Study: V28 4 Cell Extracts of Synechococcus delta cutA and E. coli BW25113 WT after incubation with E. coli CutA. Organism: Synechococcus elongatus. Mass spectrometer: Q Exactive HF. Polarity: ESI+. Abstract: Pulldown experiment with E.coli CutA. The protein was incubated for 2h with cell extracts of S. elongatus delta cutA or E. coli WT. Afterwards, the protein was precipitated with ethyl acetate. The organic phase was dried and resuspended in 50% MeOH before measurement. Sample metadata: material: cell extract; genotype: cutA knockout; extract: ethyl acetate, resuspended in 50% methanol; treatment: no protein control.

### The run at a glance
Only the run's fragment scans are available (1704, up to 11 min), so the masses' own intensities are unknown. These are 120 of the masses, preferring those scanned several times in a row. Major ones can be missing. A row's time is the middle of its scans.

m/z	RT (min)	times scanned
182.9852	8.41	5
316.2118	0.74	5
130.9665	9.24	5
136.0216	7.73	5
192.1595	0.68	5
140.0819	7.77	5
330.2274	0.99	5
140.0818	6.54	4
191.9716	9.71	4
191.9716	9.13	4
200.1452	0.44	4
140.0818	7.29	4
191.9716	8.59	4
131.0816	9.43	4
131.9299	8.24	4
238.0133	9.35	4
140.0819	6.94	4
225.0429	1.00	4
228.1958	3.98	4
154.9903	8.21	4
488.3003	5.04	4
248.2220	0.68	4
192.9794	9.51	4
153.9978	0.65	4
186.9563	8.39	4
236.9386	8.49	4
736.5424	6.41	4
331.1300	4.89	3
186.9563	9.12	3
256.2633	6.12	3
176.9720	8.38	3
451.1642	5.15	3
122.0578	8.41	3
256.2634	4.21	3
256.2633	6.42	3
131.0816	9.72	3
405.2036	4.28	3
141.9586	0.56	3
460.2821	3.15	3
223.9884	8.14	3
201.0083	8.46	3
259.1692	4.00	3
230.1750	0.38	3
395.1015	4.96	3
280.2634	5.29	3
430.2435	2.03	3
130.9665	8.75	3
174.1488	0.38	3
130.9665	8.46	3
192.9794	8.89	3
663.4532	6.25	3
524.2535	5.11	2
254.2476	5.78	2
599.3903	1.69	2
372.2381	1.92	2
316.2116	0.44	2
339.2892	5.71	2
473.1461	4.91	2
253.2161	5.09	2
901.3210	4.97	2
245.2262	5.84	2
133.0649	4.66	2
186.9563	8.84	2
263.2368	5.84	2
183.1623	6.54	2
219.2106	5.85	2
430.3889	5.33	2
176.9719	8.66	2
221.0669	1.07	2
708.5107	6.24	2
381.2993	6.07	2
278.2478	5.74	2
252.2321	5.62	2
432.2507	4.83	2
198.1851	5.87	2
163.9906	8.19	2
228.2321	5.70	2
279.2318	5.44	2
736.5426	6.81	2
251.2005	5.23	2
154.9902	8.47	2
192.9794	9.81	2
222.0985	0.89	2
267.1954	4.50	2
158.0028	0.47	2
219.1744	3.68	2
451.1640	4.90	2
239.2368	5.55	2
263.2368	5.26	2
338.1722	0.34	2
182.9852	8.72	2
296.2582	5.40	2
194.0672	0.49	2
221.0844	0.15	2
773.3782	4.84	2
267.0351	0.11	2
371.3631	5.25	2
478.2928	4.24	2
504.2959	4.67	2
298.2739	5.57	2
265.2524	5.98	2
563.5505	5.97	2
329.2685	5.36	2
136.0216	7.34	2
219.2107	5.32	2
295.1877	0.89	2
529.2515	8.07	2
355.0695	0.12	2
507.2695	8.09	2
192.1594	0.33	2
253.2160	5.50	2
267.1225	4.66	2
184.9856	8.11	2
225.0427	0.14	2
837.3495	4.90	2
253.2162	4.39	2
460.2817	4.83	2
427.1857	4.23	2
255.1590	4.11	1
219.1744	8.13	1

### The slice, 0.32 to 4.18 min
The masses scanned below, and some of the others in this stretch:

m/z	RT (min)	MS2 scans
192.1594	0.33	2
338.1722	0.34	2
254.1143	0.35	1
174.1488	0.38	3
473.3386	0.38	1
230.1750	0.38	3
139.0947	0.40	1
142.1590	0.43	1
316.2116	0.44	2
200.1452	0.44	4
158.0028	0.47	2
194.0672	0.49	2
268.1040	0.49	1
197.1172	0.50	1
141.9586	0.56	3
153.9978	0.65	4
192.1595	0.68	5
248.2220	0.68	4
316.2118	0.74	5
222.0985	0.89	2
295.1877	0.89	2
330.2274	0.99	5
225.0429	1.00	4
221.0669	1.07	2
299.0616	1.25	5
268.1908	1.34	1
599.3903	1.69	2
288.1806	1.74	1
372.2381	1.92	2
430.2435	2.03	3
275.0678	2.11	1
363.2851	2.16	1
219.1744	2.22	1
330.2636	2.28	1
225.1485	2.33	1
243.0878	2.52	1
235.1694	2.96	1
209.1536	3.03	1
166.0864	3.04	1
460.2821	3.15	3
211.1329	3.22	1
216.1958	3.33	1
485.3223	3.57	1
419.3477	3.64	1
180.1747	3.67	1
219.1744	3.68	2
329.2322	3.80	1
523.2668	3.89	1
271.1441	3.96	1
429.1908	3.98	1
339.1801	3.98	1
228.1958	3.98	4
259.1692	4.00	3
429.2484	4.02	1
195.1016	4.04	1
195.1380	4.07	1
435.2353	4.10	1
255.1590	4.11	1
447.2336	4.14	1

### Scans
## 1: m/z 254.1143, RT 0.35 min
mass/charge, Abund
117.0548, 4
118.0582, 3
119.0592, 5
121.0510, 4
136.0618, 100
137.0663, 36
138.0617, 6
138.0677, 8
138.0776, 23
By mass alone: 138.0776 C5H8N5+, 136.0618 C5H6N5+. Formula: undetermined. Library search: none.

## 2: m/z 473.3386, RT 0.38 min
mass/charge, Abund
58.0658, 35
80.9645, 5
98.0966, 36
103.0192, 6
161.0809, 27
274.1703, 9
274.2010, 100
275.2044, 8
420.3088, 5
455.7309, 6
By mass alone: 161.0809 C7H13O4+, 98.0966 C6H12N+. Formula: undetermined. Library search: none.

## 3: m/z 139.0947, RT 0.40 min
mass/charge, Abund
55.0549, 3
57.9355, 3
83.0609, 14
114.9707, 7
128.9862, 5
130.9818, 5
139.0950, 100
Formula: undetermined. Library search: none.

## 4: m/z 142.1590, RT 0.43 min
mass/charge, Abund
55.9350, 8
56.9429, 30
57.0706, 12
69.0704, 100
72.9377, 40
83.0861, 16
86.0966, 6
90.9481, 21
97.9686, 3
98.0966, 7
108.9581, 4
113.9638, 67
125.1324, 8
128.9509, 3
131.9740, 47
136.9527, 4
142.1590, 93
The ion is C9H20N+.

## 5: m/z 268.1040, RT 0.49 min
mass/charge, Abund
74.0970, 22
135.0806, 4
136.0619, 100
C10H14N5O4+; most likely C10H13N5O4 as [M+H]+. No structure assigned.
Fragment ions:
136.0619: C5H6N5+
Ranked candidates for C10H13N5O4 [M+H]+:
2-(hydroxymethyl)-5-(2-imino-1H-purin-9-yl)oxolane-3,4-diol, N=c1nc2c(c[nH]1)ncn2C1OC(CO)C(O)C1O, p=12%
Adenosine, Nc1ncnc2c1ncn2C1OC(CO)C(O)C1O, p=8%
2-(6-aminopurin-9-yl)oxane-3,4,5-triol, Nc1ncnc2c1ncn2C1OCC(O)C(O)C1O, p=4%
other, p=76%

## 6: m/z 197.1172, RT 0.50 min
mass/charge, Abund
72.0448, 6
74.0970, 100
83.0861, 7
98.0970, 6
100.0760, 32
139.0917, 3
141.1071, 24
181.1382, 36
Best ion formula, uncertain: C11H17O3+. This ion alone may not settle the call. Much of the strong signal is not assigned to this ion.

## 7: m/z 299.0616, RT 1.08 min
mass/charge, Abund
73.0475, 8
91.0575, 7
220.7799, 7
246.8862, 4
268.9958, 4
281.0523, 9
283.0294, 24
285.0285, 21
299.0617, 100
Likely metal adduct ion.

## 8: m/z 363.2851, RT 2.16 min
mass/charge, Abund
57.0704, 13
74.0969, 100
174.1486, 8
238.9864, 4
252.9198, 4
By mass alone: 74.0969 C4H12N+, 57.0704 C4H9+. Tentative formulas, best first: C18H39N2O5+ 0.43. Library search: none.

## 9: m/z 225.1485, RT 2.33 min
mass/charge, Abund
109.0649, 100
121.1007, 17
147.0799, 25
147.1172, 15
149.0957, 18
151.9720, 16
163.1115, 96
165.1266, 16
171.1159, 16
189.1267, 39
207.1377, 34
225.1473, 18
C13H21O3+; most likely C13H20O3 as [M+H]+. No structure assigned.
Fragment ions:
109.0649: C7H9O+
121.1007: C9H13+
147.0799: C10H11O+
147.1172: C11H15+ (loss of C2H6O3)
149.0957: C10H13O+ (loss of C3H8O2)
163.1115: C11H15O+ (loss of C2H6O2)
207.1377: C13H19O2+ (loss of H2O)
225.1473: C13H21O3+ precursor

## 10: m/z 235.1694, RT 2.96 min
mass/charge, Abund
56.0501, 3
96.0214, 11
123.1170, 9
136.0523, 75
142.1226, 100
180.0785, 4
Best ion formula, uncertain: C15H23O2+. Much of the strong signal is not assigned to this ion.

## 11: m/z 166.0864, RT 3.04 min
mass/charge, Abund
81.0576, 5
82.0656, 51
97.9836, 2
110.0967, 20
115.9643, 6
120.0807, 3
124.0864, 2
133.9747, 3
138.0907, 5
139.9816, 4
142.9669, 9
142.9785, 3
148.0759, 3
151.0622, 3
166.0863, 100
Best ion formula, uncertain: C9H12NO2+. The call may need more than this one scan.
Fragment ions:
82.0656: C5H8N+ (loss of C4H4O2)
110.0967: C7H12N+ (loss of C2O2)
120.0807: C8H10N+ (loss of CH2O2)
138.0907: C8H12NO+ (loss of CO)
148.0759: C9H10NO+ (loss of H2O)
166.0863: C9H12NO2+ precursor

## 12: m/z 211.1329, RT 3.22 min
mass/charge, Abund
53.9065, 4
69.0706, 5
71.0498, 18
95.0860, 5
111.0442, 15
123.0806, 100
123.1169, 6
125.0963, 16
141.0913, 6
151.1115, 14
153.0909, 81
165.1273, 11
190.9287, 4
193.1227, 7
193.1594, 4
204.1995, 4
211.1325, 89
C12H19O3+; most likely C12H18O3 as [M+H]+. No structure assigned.
Fragment ions:
69.0706: C5H9+
71.0498: C4H7O+
95.0860: C7H11+
111.0442: C6H7O2+
123.0806: C8H11O+ (loss of C4H8O2)
123.1169: C9H15+ (loss of C3H4O3)
125.0963: C8H13O+ (loss of C4H6O2)
141.0913: C8H13O2+ (loss of C4H6O)
151.1115: C10H15O+ (loss of C2H4O2)
153.0909: C9H13O2+ (loss of C3H6O)
165.1273: C11H17O+ (loss of CH2O2)
193.1227: C12H17O2+ (loss of H2O)
211.1325: C12H19O3+ precursor

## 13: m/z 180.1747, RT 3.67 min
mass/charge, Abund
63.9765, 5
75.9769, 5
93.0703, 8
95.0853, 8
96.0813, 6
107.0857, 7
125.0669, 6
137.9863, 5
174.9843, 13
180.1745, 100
The ion is C12H22N+. Possibly formed in the source.

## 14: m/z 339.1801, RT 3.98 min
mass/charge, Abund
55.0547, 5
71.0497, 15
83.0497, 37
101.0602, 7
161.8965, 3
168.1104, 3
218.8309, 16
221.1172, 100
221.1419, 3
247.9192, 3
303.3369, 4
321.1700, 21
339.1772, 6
The ion is C18H27O6+.
Fragment ions:
55.0547: C4H7+
71.0497: C4H7O+
83.0497: C5H7O+
101.0602: C5H9O2+
221.1172: C13H17O3+
321.1700: C18H25O5+ (loss of H2O)
339.1772: C18H27O6+ precursor

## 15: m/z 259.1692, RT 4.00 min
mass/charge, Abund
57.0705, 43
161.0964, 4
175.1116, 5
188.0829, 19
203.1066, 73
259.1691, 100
The ion is C17H23O2+.
Fragment ions:
57.0705: C4H9+
161.0964: C11H13O+ (loss of C6H10O)
175.1116: C12H15O+ (loss of C5H8O)
188.0829: C12H12O2+•
203.1066: C13H15O2+ (loss of C4H8)
259.1691: C17H23O2+ precursor

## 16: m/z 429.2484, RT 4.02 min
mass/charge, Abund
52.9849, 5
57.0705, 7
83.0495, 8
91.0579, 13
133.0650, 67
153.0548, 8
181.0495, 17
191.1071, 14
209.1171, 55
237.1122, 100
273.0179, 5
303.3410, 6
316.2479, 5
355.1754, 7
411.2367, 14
Best ion formula, uncertain: C22H37O8+.
Fragment ions:
57.0705: C4H9+
83.0495: C5H7O+
133.0650: C9H9O+
153.0548: C8H9O3+
181.0495: C9H9O4+
191.1071: C12H15O2+
209.1171: C12H17O3+
237.1122: C13H17O4+
355.1754: C18H27O7+ (loss of C4H10O)

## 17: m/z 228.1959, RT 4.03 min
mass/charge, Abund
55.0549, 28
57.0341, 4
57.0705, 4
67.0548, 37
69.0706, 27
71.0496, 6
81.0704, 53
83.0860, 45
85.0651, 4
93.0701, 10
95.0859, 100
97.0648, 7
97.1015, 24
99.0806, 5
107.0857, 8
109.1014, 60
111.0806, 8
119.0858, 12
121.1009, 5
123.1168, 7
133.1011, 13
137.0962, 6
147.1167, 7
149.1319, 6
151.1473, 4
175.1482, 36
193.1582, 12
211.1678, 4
The ion is C13H26NO2+. Likely class: Fatty Acyls.
Fragment ions:
55.0549: C4H7+
57.0705: C4H9+
67.0548: C5H7+
69.0706: C5H9+
71.0496: C4H7O+
81.0704: C6H9+
83.0860: C6H11+
85.0651: C5H9O+
93.0701: C7H9+
95.0859: C7H11+
97.0648: C6H9O+
97.1015: C7H13+
99.0806: C6H11O+
107.0857: C8H11+
109.1014: C8H13+
111.0806: C7H11O+
119.0858: C9H11+
121.1009: C9H13+
123.1168: C9H15+
133.1011: C10H13+
147.1167: C11H15+
175.1482: C13H19+ (loss of 2 H2O + NH3)

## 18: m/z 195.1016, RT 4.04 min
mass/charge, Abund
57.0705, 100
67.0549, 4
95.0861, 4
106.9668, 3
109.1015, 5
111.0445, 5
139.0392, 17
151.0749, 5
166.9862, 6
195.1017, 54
C11H15O3+; most likely C11H14O3 as [M+H]+. No structure assigned.
Fragment ions:
57.0705: C4H9+
109.1015: C8H13+ (loss of C3H2O3)
111.0445: C6H7O2+ (loss of C5H8O)
139.0392: C7H7O3+ (loss of C4H8)
151.0749: C9H11O2+ (loss of C2H4O)
195.1017: C11H15O3+ precursor

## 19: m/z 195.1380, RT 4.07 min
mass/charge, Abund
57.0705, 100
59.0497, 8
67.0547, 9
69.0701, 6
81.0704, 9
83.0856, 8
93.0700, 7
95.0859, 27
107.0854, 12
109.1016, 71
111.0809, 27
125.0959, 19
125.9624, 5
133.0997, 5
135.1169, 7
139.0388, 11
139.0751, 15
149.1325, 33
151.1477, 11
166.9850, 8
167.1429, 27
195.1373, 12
The ion is C12H19O2+.
Fragment ions:
57.0705: C4H9+
59.0497: C3H7O+
67.0547: C5H7+
69.0701: C5H9+
81.0704: C6H9+
83.0856: C6H11+
93.0700: C7H9+
95.0859: C7H11+
107.0854: C8H11+ (loss of C4H8O2)
109.1016: C8H13+ (loss of C4H6O2)
111.0809: C7H11O+ (loss of C5H8O)
125.0959: C8H13O+ (loss of C4H6O)
135.1169: C10H15+ (loss of C2H4O2)
139.0751: C8H11O2+ (loss of C4H8)
149.1325: C11H17+ (loss of CH2O2)
151.1477: C11H19+ (loss of CO2)
167.1429: C11H19O+ (loss of CO)
195.1373: C12H19O2+ precursor

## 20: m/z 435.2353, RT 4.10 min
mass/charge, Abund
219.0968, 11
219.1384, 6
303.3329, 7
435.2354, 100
Best ion formula, uncertain: C22H36NaO7+. This ion alone may not settle the call.

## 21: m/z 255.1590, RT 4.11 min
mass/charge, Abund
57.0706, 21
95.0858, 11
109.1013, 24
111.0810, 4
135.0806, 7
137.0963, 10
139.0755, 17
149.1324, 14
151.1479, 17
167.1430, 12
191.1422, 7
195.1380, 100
C14H23O4+; most likely C14H22O4 as [M+H]+. No structure assigned.
Fragment ions:
57.0706: C4H9+
95.0858: C7H11+
109.1013: C8H13+
111.0810: C7H11O+
135.0806: C9H11O+
137.0963: C9H13O+
139.0755: C8H11O2+
149.1324: C11H17+
151.1479: C11H19+
167.1430: C11H19O+ (loss of C3H4O3)
195.1380: C12H19O2+ (loss of C2H4O2)

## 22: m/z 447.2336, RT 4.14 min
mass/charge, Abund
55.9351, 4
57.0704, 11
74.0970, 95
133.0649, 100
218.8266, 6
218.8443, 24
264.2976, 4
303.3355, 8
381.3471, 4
By mass alone: 74.0970 C4H12N+, 57.0704 C4H9+. Tentative formulas, best first: C20H35N2O9+ 0.43. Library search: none.

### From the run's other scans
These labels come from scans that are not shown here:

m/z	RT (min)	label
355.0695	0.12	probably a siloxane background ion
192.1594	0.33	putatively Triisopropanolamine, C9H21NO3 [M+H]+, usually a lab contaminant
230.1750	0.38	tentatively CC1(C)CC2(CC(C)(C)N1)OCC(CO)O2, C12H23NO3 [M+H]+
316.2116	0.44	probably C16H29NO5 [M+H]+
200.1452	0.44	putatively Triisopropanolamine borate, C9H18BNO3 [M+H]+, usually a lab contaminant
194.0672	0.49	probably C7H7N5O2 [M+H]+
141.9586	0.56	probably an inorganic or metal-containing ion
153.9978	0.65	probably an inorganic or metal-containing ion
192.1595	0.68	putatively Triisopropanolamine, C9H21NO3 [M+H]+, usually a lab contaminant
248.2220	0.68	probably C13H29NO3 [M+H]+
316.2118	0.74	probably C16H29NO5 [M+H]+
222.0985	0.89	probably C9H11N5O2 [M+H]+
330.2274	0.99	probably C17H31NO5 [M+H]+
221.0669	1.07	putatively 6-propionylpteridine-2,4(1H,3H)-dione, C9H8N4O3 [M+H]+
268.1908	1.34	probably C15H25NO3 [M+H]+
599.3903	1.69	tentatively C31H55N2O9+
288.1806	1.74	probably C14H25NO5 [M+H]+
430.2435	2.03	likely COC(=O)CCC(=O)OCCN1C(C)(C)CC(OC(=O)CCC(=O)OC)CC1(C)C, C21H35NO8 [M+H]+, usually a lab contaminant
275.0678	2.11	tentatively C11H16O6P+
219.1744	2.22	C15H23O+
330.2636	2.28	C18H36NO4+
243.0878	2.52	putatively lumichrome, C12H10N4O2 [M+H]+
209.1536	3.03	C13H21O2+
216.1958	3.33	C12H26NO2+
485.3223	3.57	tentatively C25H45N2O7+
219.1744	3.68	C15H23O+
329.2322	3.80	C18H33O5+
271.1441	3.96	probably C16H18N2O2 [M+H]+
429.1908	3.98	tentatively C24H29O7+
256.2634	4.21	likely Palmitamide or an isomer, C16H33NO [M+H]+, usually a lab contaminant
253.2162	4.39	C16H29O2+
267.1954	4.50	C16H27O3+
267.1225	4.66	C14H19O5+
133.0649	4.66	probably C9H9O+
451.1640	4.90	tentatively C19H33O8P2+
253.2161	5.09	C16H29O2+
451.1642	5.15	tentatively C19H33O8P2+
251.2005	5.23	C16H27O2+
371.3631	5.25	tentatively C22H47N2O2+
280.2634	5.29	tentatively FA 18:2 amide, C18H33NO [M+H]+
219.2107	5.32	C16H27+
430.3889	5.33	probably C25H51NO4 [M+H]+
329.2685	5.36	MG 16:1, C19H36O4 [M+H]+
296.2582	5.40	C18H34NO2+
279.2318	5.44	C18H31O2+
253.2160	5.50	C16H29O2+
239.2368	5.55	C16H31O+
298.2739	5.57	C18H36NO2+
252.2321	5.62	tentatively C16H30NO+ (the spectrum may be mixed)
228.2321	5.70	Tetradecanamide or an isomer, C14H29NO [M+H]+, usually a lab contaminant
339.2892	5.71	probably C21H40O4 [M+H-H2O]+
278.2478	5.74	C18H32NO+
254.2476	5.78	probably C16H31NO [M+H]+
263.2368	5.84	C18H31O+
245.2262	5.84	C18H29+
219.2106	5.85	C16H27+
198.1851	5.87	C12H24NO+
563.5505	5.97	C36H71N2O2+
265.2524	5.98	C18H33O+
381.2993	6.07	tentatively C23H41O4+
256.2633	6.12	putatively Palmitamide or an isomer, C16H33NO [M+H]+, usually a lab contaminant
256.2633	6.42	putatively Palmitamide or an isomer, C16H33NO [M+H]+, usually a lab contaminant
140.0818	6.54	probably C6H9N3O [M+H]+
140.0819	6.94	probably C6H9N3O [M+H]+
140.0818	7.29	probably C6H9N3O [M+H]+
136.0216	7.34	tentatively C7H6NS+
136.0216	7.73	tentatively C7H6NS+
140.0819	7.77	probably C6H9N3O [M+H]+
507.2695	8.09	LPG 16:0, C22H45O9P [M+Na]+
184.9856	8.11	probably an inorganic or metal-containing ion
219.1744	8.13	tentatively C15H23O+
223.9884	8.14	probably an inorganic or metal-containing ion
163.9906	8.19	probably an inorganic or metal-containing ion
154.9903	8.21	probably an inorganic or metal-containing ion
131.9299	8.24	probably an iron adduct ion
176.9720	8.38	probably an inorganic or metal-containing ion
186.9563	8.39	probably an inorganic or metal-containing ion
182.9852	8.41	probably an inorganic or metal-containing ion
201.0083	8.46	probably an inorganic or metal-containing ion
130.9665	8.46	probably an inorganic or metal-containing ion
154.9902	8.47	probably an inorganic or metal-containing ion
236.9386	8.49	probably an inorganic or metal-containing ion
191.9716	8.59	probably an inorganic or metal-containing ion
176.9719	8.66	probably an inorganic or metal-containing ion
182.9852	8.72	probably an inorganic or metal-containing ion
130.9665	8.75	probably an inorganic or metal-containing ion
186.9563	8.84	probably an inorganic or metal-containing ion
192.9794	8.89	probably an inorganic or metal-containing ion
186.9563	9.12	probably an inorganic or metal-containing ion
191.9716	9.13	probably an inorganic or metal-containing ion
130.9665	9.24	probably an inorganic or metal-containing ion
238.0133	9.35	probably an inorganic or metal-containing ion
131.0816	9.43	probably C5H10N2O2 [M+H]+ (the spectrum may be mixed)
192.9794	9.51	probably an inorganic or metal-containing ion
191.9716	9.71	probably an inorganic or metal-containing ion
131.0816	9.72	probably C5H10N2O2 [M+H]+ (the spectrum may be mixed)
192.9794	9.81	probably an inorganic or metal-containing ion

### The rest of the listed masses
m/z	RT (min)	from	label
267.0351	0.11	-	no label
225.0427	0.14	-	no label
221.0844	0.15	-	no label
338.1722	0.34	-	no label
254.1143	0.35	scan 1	no label
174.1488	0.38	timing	probably [M+H-H2O]+ of the molecule that gives 192.1594 (putatively Triisopropanolamine), usually a lab contaminant
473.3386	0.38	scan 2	no label
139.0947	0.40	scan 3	no label
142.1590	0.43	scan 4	probably C9H20N+
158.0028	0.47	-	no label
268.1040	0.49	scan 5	probably C10H13N5O4 [M+H]+
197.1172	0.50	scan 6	tentatively C11H17O3+ (the spectrum may be mixed)
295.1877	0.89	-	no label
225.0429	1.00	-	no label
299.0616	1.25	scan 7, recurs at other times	probably a metal adduct ion (perhaps background, or a peak's tail)
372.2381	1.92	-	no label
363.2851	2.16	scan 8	no label
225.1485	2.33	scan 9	probably C13H20O3 [M+H]+
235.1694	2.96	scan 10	tentatively C15H23O2+ (the spectrum may be mixed)
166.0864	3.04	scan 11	tentatively C9H12NO2+
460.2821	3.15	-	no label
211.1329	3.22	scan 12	probably C12H18O3 [M+H]+
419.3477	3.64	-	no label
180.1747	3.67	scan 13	probably C12H22N+
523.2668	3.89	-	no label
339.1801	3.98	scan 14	C18H27O6+
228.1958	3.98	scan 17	C13H26NO2+
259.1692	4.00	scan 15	C17H23O2+
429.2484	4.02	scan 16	tentatively C22H37O8+
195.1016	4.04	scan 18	probably C11H14O3 [M+H]+
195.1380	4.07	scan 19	C12H19O2+
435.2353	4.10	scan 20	tentatively C22H36NaO7+
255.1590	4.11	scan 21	probably C14H22O4 [M+H]+
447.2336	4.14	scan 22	no label
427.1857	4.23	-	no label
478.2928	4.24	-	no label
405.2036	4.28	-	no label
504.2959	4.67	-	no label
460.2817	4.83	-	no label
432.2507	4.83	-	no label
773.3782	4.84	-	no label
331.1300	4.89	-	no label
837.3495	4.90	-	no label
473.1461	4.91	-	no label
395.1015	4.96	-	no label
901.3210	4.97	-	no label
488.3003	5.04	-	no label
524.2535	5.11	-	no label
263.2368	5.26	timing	probably [M+H-NH3]+ of the molecule that gives 280.2634 (tentatively FA 18:2 amide)
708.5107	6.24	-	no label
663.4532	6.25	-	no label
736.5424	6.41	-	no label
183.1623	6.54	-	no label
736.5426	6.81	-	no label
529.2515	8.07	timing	probably [M+2Na-H]+ of the molecule that gives 507.2695 (LPG 16:0)
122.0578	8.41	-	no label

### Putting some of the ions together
- At 0.33 min, 2 masses probably come from one molecule, putatively Triisopropanolamine (C9H21NO3), usually a lab contaminant: 192.1594 [M+H]+ and 174.1488 [M+H-H2O]+.
- At 5.29 min, 2 masses probably come from one molecule, tentatively FA 18:2 amide (C18H33NO): 280.2634 [M+H]+ and 263.2368 [M+H-NH3]+.
- At 8.09 min, 2 masses probably come from one molecule, LPG 16:0 (C22H45O9P): 507.2695 [M+Na]+ and 529.2515 [M+2Na-H]+.